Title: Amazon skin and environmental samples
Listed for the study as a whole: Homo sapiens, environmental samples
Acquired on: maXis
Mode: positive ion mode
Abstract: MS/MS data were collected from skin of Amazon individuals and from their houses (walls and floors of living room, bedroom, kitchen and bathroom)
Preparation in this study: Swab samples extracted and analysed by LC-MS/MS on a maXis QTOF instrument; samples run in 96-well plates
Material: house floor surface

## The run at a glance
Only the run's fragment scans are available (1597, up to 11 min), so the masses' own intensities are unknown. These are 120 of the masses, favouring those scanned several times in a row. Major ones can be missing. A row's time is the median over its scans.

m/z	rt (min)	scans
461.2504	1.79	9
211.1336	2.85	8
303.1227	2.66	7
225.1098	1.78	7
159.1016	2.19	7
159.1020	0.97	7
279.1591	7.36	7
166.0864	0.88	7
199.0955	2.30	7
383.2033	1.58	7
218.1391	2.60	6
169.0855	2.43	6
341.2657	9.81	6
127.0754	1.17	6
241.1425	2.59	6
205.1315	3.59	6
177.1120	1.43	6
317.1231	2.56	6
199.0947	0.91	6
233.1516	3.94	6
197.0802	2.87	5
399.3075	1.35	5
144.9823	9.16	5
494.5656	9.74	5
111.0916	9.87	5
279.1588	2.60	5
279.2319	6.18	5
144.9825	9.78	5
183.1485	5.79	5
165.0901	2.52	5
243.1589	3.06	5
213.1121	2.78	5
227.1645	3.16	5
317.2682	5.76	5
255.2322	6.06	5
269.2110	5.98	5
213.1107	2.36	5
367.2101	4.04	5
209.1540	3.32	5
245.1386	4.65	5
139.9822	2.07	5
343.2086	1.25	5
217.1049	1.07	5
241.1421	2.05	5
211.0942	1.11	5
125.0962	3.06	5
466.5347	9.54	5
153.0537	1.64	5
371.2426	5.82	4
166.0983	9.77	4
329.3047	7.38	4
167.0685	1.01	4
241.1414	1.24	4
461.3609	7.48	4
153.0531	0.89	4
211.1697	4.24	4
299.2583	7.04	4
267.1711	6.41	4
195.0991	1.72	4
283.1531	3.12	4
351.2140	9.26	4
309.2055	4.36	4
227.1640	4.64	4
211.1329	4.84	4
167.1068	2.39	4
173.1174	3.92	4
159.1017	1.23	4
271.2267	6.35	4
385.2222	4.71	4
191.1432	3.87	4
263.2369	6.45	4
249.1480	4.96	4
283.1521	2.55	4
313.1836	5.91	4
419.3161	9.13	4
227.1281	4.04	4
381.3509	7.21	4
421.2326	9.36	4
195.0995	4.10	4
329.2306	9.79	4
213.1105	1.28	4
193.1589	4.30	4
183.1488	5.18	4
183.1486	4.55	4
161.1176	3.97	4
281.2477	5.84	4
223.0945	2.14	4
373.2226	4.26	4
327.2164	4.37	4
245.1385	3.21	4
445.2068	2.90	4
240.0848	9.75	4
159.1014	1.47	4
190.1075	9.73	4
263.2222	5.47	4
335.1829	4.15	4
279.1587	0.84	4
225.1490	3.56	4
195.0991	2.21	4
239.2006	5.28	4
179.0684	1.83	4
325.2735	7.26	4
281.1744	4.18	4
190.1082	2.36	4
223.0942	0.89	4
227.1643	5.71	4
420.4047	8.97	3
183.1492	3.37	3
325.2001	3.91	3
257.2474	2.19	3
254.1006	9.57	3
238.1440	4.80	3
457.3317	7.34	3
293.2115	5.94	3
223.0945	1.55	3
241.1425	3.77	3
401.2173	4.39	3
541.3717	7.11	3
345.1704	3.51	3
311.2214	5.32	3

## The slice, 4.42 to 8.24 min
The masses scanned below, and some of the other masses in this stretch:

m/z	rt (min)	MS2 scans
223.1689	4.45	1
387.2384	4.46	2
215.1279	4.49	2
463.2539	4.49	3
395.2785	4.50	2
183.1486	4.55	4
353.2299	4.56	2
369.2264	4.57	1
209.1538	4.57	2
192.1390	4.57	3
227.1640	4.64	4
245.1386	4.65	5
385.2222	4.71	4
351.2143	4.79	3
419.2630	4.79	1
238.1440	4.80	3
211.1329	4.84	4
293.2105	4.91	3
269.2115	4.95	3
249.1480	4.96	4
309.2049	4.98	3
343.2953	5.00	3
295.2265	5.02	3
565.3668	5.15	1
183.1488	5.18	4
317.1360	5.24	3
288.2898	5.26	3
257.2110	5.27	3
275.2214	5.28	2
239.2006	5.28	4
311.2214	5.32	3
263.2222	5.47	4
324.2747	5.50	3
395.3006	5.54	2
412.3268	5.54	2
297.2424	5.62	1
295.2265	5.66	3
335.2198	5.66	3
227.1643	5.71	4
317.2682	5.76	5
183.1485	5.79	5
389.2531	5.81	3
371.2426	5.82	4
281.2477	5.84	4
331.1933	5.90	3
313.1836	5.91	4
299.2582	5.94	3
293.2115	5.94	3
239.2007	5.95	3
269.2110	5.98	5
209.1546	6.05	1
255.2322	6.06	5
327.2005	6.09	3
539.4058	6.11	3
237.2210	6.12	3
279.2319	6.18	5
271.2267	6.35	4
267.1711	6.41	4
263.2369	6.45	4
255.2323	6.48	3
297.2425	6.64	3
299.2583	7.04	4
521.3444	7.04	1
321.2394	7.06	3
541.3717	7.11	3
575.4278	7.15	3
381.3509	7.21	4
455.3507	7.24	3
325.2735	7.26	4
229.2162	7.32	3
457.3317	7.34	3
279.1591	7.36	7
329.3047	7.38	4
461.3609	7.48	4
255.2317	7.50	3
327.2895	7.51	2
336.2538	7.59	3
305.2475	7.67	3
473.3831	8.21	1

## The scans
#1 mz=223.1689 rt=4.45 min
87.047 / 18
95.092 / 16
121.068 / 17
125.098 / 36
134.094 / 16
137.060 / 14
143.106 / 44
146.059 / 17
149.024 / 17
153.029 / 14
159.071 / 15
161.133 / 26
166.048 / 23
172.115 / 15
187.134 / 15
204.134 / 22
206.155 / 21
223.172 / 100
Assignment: By mass alone: 161.133 C12H17+. No formula scored well. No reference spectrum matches.

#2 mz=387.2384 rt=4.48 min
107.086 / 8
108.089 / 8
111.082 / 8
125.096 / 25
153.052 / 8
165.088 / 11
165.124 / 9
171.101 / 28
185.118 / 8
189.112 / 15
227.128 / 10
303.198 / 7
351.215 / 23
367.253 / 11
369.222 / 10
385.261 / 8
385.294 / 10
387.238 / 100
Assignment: Tentative composition C20H35O7+.

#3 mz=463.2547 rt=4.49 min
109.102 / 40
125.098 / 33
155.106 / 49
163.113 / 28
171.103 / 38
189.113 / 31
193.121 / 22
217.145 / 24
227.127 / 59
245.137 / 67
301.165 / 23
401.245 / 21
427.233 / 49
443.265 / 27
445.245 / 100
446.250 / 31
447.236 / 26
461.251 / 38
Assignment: Mass differences fit H2O to 445.245, 2 H2O to 427.233. By mass alone: 163.113 C11H15O+, 109.102 C8H13+. Tentative formulas, best first: C23H35N4O6+ 0.13. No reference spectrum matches.

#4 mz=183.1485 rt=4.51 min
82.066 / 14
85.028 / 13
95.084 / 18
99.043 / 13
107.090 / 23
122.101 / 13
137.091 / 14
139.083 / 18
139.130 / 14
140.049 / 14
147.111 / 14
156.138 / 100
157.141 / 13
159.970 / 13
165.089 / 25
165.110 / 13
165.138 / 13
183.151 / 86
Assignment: Mass differences fit H2O to 165.138, HCN to 156.138. By mass alone: 82.066 C5H8N+. Tentative formulas, best first: C10H19N2O+ 0.15. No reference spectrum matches.

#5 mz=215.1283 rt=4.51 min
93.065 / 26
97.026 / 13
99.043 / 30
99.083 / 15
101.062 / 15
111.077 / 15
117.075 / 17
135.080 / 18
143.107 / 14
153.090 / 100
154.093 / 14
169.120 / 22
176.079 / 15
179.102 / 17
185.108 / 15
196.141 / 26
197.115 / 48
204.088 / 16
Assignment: Likely formula C11H18O4 ([M+H]+, ion C11H19O4+).

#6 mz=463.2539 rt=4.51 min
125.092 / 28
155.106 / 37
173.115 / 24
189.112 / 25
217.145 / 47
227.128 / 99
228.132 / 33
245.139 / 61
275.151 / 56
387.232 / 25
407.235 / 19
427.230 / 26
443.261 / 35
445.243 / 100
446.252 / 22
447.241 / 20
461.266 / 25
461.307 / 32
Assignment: Mass differences fit H2O to 445.243. Tentative formulas, best first: C21H36N4NaO6+ 0.11. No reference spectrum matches.

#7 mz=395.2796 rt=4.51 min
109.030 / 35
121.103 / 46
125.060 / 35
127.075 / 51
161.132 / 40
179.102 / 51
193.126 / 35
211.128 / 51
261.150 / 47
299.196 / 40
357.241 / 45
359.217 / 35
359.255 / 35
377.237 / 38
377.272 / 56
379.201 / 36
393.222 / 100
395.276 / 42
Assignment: Tentative composition C23H39O5+. Some main peaks are unassigned, so the spectrum may be mixed.

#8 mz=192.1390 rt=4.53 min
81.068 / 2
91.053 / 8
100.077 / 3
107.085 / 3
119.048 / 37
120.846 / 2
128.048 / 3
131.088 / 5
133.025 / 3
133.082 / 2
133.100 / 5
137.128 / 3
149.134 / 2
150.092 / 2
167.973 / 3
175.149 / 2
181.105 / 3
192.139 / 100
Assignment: The ion is C12H18NO+. A better scan would help confirm this.

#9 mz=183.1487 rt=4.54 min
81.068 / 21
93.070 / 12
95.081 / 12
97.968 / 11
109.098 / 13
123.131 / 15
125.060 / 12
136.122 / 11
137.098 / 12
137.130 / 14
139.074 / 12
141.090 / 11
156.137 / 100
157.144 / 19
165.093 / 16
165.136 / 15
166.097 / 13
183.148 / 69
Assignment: Mass differences fit HCN to 156.137. By mass alone: 93.070 C7H9+. Tentative formulas, best first: C10H19N2O+ 0.20. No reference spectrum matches.

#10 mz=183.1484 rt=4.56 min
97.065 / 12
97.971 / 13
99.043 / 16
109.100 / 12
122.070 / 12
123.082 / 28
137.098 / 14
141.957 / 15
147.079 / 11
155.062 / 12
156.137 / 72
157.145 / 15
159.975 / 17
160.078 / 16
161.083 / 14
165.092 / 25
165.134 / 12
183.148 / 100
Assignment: Tentative composition C10H19N2O+. A better scan would help confirm this.

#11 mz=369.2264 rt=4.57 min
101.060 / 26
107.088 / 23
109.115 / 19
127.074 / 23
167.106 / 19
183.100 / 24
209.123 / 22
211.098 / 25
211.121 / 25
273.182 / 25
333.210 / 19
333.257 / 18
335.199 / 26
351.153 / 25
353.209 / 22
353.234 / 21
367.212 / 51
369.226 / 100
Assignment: Tentative composition C20H33O6+. Another ion of the same compound would help confirm this. Some main peaks are unassigned, so the spectrum may be mixed.

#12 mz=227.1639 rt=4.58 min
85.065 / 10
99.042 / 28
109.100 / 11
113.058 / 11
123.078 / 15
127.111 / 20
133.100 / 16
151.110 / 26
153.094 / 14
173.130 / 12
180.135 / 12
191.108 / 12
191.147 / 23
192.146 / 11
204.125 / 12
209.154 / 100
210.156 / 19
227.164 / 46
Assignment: The ion is C13H23O3+.

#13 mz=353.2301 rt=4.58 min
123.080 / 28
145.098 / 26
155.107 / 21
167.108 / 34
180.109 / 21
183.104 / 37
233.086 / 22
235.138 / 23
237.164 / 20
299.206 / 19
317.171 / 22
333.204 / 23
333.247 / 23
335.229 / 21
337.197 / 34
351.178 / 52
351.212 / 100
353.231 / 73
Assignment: By mass alone: 155.107 C9H15O2+. No formula scored well. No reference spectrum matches.

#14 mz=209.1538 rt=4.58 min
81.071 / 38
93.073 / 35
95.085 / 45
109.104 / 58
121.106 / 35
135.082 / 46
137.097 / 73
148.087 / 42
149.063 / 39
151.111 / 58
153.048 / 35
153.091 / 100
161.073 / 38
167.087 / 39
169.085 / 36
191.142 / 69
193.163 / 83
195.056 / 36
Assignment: The ion is C13H21O2+. Some main peaks are unassigned, so the spectrum may be mixed.

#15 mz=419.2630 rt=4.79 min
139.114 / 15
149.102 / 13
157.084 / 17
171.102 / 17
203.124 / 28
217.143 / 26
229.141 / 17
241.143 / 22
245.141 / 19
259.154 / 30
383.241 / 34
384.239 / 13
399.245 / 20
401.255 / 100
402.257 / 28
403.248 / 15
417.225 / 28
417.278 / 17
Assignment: Mass differences fit 2 H2O to 383.241. By mass alone: 171.102 C9H15O3+. No formula scored well. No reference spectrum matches.

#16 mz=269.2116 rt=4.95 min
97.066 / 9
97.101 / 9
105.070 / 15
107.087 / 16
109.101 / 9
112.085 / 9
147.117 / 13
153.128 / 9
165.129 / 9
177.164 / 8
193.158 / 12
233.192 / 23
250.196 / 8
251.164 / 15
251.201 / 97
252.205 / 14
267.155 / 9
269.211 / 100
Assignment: The ion is C16H29O3+. Estimated probability 1.00.
Chance of each structure for C16H28O3 [M+H]+:
- 0.07 oxacycloheptadecane-2,14-dione, O=C1CCCCCCCCCCCC(=O)OCCC1
- 0.04 oxacycloheptadecane-2,15-dione, O=C1CCCCCCCCCCCCC(=O)OCC1
- 0.89 not listed
Fragment ions:
- 97.101 = C7H13+
- 105.070 = C8H9+
- 109.101 = C8H13+
- 147.117 = C11H15+
- 153.128 = C10H17O+
- 177.164 = C13H21+ loss of C3H8O3
- 193.158 = C13H21O+ loss of C3H8O2
- 251.201 = C16H27O2+ loss of H2O
- 269.211 = precursor

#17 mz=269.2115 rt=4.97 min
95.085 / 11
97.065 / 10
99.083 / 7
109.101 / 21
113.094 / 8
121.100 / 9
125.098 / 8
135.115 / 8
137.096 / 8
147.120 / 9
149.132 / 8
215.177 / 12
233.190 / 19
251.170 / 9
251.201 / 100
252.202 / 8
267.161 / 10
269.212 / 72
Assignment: The ion is C16H29O3+. Estimated probability 0.98.
Fragment ions:
- 95.085 = C7H11+
- 97.065 = C6H9O+
- 109.101 = C8H13+
- 121.100 = C9H13+
- 137.096 = C9H13O+
- 149.132 = C11H17+
- 233.190 = C16H25O+ loss of 2 H2O
- 251.201 = C16H27O2+ loss of H2O
- 269.212 = precursor

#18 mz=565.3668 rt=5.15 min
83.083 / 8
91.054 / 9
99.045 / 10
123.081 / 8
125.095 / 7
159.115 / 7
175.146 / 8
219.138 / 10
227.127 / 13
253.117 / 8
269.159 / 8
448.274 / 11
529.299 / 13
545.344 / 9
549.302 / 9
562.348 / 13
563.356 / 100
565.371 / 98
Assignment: By mass alone: 91.054 C7H7+. Tentative formulas, best first: C27H53N2O10+ 0.10. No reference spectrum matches.

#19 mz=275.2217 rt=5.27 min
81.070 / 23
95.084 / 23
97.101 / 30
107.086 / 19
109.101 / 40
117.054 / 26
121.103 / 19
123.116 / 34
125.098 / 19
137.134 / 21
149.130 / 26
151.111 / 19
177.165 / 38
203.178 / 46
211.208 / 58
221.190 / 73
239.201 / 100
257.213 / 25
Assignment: Likely formula C15H30O4 ([M+H]+, ion C15H31O4+). Estimated probability 0.98.
Fragment ions:
- 81.070 = C6H9+
- 97.101 = C7H13+
- 107.086 = C8H11+
- 109.101 = C8H13+
- 117.054 = C5H9O3+
- 123.116 = C9H15+
- 151.111 = C10H15O+
- 177.165 = C13H21+
- 203.178 = C15H23+
- 221.190 = C15H25O+ loss of 3 H2O
- 239.201 = C15H27O2+ loss of 2 H2O
- 257.213 = C15H29O3+ loss of H2O

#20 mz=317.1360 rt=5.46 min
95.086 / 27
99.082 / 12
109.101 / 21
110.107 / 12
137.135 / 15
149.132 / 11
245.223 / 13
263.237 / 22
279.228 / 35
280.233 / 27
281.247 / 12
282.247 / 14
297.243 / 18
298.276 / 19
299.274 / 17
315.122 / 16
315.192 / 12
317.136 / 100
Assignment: By mass alone: 149.132 C11H17+, 109.101 C8H13+, 95.086 C7H11+. No formula scored well. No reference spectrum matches.

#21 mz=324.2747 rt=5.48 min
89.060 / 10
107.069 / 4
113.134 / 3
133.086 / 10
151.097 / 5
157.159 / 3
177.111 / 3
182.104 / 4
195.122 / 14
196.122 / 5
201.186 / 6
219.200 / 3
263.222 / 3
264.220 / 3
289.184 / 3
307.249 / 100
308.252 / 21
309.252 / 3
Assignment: Likely formula C16H34O5 ([M+NH4]+, ion C16H38NO5+). Estimated probability 0.97.
Chance of each structure for C16H34O5 [M+NH4]+:
- 0.47 CCCCCCCCOCCOCCOCCOCCO
- 0.11 2-[2-[2-[2-(6-methylheptoxy)ethoxy]ethoxy]ethoxy]ethanol, CC(C)CCCCCOCCOCCOCCOCCO
- 0.09 2-[2-[2-[2-(5-methylheptoxy)ethoxy]ethoxy]ethoxy]ethanol, CCC(C)CCCCOCCOCCOCCOCCO
- 0.06 2-[2-[2-[2-(3-methylheptoxy)ethoxy]ethoxy]ethoxy]ethanol, CCCCC(C)CCOCCOCCOCCOCCO
- 0.27 not listed
Fragment ions:
- 89.060 = C4H9O2+
- 133.086 = C6H13O3+
- 151.097 = C6H15O4+
- 195.122 = C8H19O5+
- 307.249 = C16H35O5+ loss of NH3

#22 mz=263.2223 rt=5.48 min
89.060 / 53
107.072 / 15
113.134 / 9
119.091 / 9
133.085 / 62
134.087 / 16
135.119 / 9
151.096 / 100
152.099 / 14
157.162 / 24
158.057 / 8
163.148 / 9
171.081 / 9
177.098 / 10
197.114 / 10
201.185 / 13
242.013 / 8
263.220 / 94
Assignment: Likely formula C14H30O4 ([M+H]+, ion C14H31O4+). Estimated probability 0.92.
Chance of each structure for C14H30O4 [M+H]+:
- 0.38 2-[2-(2-octoxyethoxy)ethoxy]ethanol, CCCCCCCCOCCOCCOCCO
- 0.03 2-[2-[2-(2-methylheptoxy)ethoxy]ethoxy]ethanol, CCCCCC(C)COCCOCCOCCO
- 0.59 not listed
Fragment ions:
- 113.134 = C8H17+
- 151.096 = C6H15O4+
- 163.148 = C12H19+
- 201.185 = C12H25O2+ loss of C2H6O2
- 263.220 = precursor

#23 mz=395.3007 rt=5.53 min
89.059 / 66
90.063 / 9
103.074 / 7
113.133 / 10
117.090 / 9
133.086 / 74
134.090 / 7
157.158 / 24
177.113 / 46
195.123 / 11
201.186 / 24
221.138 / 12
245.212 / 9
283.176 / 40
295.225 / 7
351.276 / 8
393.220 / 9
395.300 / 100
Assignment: Likely formula C20H42O7 ([M+H]+, ion C20H43O7+). Estimated probability 0.97.
Chance of each structure for C20H42O7 [M+H]+:
- 0.27 CCCCCCCCOCCOCCOCCOCCOCCOCCO
- 0.73 not listed
Fragment ions:
- 89.059 = C4H9O2+
- 113.133 = C8H17+
- 117.090 = C6H13O2+
- 133.086 = C6H13O3+
- 157.158 = C10H21O+
- 177.113 = C8H17O4+
- 195.123 = C8H19O5+
- 201.186 = C12H25O2+
- 221.138 = C10H21O5+
- 245.212 = C14H29O3+
- 283.176 = C12H27O7+
- 295.225 = C18H31O3+
- 351.276 = C18H39O6+ loss of C2H4O
- 395.300 = precursor

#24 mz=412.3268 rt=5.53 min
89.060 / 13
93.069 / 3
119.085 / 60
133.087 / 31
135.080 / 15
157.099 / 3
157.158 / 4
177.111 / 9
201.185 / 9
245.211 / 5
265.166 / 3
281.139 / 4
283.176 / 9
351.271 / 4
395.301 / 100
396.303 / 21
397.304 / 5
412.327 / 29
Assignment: Elutes with scan 23, and together they fit one molecule, C20H42O7, as [M+H]+ there and [M+NH4]+ here. So this ion is probably C20H46NO7+.
Chance of each structure for C20H42O7 [M+NH4]+:
- 0.47 CCCCCCCCOCCOCCOCCOCCOCCOCCO
- 0.53 not listed
Fragment ions:
- 89.060 = C4H9O2+
- 119.085 = C9H11+
- 133.087 = C6H13O3+
- 135.080 = C9H11O+
- 157.158 = C10H21O+
- 177.111 = C8H17O4+
- 201.185 = C12H25O2+
- 283.176 = C12H27O7+
- 395.301 = C20H43O7+ loss of NH3
- 412.327 = precursor

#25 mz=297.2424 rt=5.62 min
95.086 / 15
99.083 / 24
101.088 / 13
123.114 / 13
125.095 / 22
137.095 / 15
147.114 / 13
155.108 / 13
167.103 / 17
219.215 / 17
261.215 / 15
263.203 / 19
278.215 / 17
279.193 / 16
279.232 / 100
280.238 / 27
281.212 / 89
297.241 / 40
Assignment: The ion is C18H33O3+. Estimated probability 0.99.
Fragment ions:
- 95.086 = C7H11+
- 125.095 = C8H13O+
- 137.095 = C9H13O+
- 279.232 = C18H31O2+ loss of H2O
- 281.212 = C17H29O3+ loss of CH4
- 297.241 = precursor

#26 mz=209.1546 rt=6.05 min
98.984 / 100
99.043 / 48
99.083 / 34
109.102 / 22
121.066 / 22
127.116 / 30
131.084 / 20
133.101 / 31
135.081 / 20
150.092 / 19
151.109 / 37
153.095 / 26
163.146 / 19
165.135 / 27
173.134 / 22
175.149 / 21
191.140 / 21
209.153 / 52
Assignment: Tentative composition C13H21O2+. Some main peaks are unassigned, so the spectrum may be mixed.

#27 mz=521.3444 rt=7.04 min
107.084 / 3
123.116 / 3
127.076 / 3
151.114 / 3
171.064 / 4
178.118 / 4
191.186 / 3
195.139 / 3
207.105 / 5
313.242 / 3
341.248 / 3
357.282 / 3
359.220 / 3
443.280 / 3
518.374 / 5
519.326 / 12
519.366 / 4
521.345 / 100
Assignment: By mass alone: 127.076 C7H11O2+, 123.116 C9H15+. No formula scored well. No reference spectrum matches.

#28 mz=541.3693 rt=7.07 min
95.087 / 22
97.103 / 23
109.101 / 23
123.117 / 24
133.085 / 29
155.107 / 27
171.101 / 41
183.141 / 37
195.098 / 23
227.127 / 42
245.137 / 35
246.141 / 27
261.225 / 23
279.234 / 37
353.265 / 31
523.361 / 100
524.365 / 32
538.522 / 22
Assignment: By mass alone: 123.117 C9H15+, 109.101 C8H13+, 95.087 C7H11+. No formula scored well. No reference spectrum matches.

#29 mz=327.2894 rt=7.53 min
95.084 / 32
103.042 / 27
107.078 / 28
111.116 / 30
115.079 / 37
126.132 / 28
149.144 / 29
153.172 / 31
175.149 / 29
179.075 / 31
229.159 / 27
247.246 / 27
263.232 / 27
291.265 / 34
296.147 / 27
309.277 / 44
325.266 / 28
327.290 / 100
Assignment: Tentative composition C20H39O3+. Some main peaks are unassigned, so the spectrum may be mixed.

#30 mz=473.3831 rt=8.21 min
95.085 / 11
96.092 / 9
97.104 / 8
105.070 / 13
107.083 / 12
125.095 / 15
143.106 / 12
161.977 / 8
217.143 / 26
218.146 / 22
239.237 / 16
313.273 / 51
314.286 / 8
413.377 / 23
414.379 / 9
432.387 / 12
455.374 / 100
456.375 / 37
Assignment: Mass differences fit H2O to 455.374. By mass alone: 105.070 C8H9+. No formula scored well. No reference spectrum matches.

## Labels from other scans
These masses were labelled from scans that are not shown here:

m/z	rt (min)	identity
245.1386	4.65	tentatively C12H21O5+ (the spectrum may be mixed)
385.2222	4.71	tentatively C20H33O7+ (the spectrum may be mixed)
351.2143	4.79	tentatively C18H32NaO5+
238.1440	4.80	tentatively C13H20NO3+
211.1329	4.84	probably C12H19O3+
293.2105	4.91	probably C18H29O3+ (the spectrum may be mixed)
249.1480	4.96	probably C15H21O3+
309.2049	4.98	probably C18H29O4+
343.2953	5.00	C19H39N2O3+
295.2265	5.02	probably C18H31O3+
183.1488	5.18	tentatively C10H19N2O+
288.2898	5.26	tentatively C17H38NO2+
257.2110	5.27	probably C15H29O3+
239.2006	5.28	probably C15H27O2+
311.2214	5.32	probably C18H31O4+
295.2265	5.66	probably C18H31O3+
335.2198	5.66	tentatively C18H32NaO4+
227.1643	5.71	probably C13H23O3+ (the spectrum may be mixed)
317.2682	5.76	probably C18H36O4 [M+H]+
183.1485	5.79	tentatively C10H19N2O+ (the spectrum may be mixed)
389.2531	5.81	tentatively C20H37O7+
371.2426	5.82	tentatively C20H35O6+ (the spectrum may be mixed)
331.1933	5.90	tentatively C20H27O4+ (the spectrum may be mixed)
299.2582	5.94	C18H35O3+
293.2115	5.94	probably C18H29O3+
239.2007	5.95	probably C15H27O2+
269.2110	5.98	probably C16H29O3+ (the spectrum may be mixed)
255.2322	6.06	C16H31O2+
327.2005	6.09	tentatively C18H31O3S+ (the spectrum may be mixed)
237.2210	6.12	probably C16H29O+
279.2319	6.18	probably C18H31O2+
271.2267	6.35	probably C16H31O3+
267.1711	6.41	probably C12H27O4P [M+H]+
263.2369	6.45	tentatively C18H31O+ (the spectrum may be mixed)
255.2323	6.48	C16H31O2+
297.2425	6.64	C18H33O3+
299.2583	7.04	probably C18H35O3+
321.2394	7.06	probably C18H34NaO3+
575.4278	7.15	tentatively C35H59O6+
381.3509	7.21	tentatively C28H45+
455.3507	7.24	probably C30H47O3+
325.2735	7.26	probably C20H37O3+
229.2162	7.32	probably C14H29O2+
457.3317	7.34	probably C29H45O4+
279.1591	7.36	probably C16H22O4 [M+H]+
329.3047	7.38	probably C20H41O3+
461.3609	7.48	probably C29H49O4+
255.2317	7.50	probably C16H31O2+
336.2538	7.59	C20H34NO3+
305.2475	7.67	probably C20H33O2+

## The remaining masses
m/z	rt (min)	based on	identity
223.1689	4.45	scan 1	unknown
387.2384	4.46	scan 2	tentatively C20H35O7+
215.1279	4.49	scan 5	probably C11H18O4 [M+H]+
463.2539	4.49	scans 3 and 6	unknown
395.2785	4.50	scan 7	tentatively C23H39O5+ (the spectrum may be mixed)
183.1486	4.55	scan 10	tentatively C10H19N2O+
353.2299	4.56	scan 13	unknown
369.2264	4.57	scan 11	tentatively C20H33O6+ (the spectrum may be mixed)
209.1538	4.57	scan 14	probably C13H21O2+ (the spectrum may be mixed)
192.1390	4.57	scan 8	probably C12H18NO+
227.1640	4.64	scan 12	probably C13H23O3+
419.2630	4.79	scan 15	unknown
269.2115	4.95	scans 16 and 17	C16H29O3+
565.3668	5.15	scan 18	unknown
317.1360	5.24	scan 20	unknown
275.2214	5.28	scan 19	probably C15H30O4 [M+H]+
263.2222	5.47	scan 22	probably C14H30O4 [M+H]+, in a PEG-type series, so probably a contaminant
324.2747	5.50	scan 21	probably C16H34O5 [M+NH4]+
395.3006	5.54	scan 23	probably C20H42O7 [M+H]+, in a PEG-type series, so probably a contaminant
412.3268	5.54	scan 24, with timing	probably [M+NH4]+ of the molecule that gives 395.3006 (C20H42O7), in a PEG-type series, so probably a contaminant
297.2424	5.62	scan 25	C18H33O3+
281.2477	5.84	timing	probably [M+H-2H2O]+ of the molecule that gives 317.2682 (C18H36O4)
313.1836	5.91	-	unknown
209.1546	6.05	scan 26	tentatively C13H21O2+ (the spectrum may be mixed)
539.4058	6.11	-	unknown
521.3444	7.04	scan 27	unknown
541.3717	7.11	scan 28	unknown
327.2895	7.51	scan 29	tentatively C20H39O3+ (the spectrum may be mixed)
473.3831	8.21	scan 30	unknown

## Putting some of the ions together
- At 5.54 min, 2 masses probably come from one molecule, C20H42O7, in a PEG-type series, so probably a contaminant: 395.3006 [M+H]+ and 412.3268 [M+NH4]+.
- At 5.76 min, 2 masses probably come from one molecule, C18H36O4: 317.2682 [M+H]+ and 281.2477 [M+H-2H2O]+.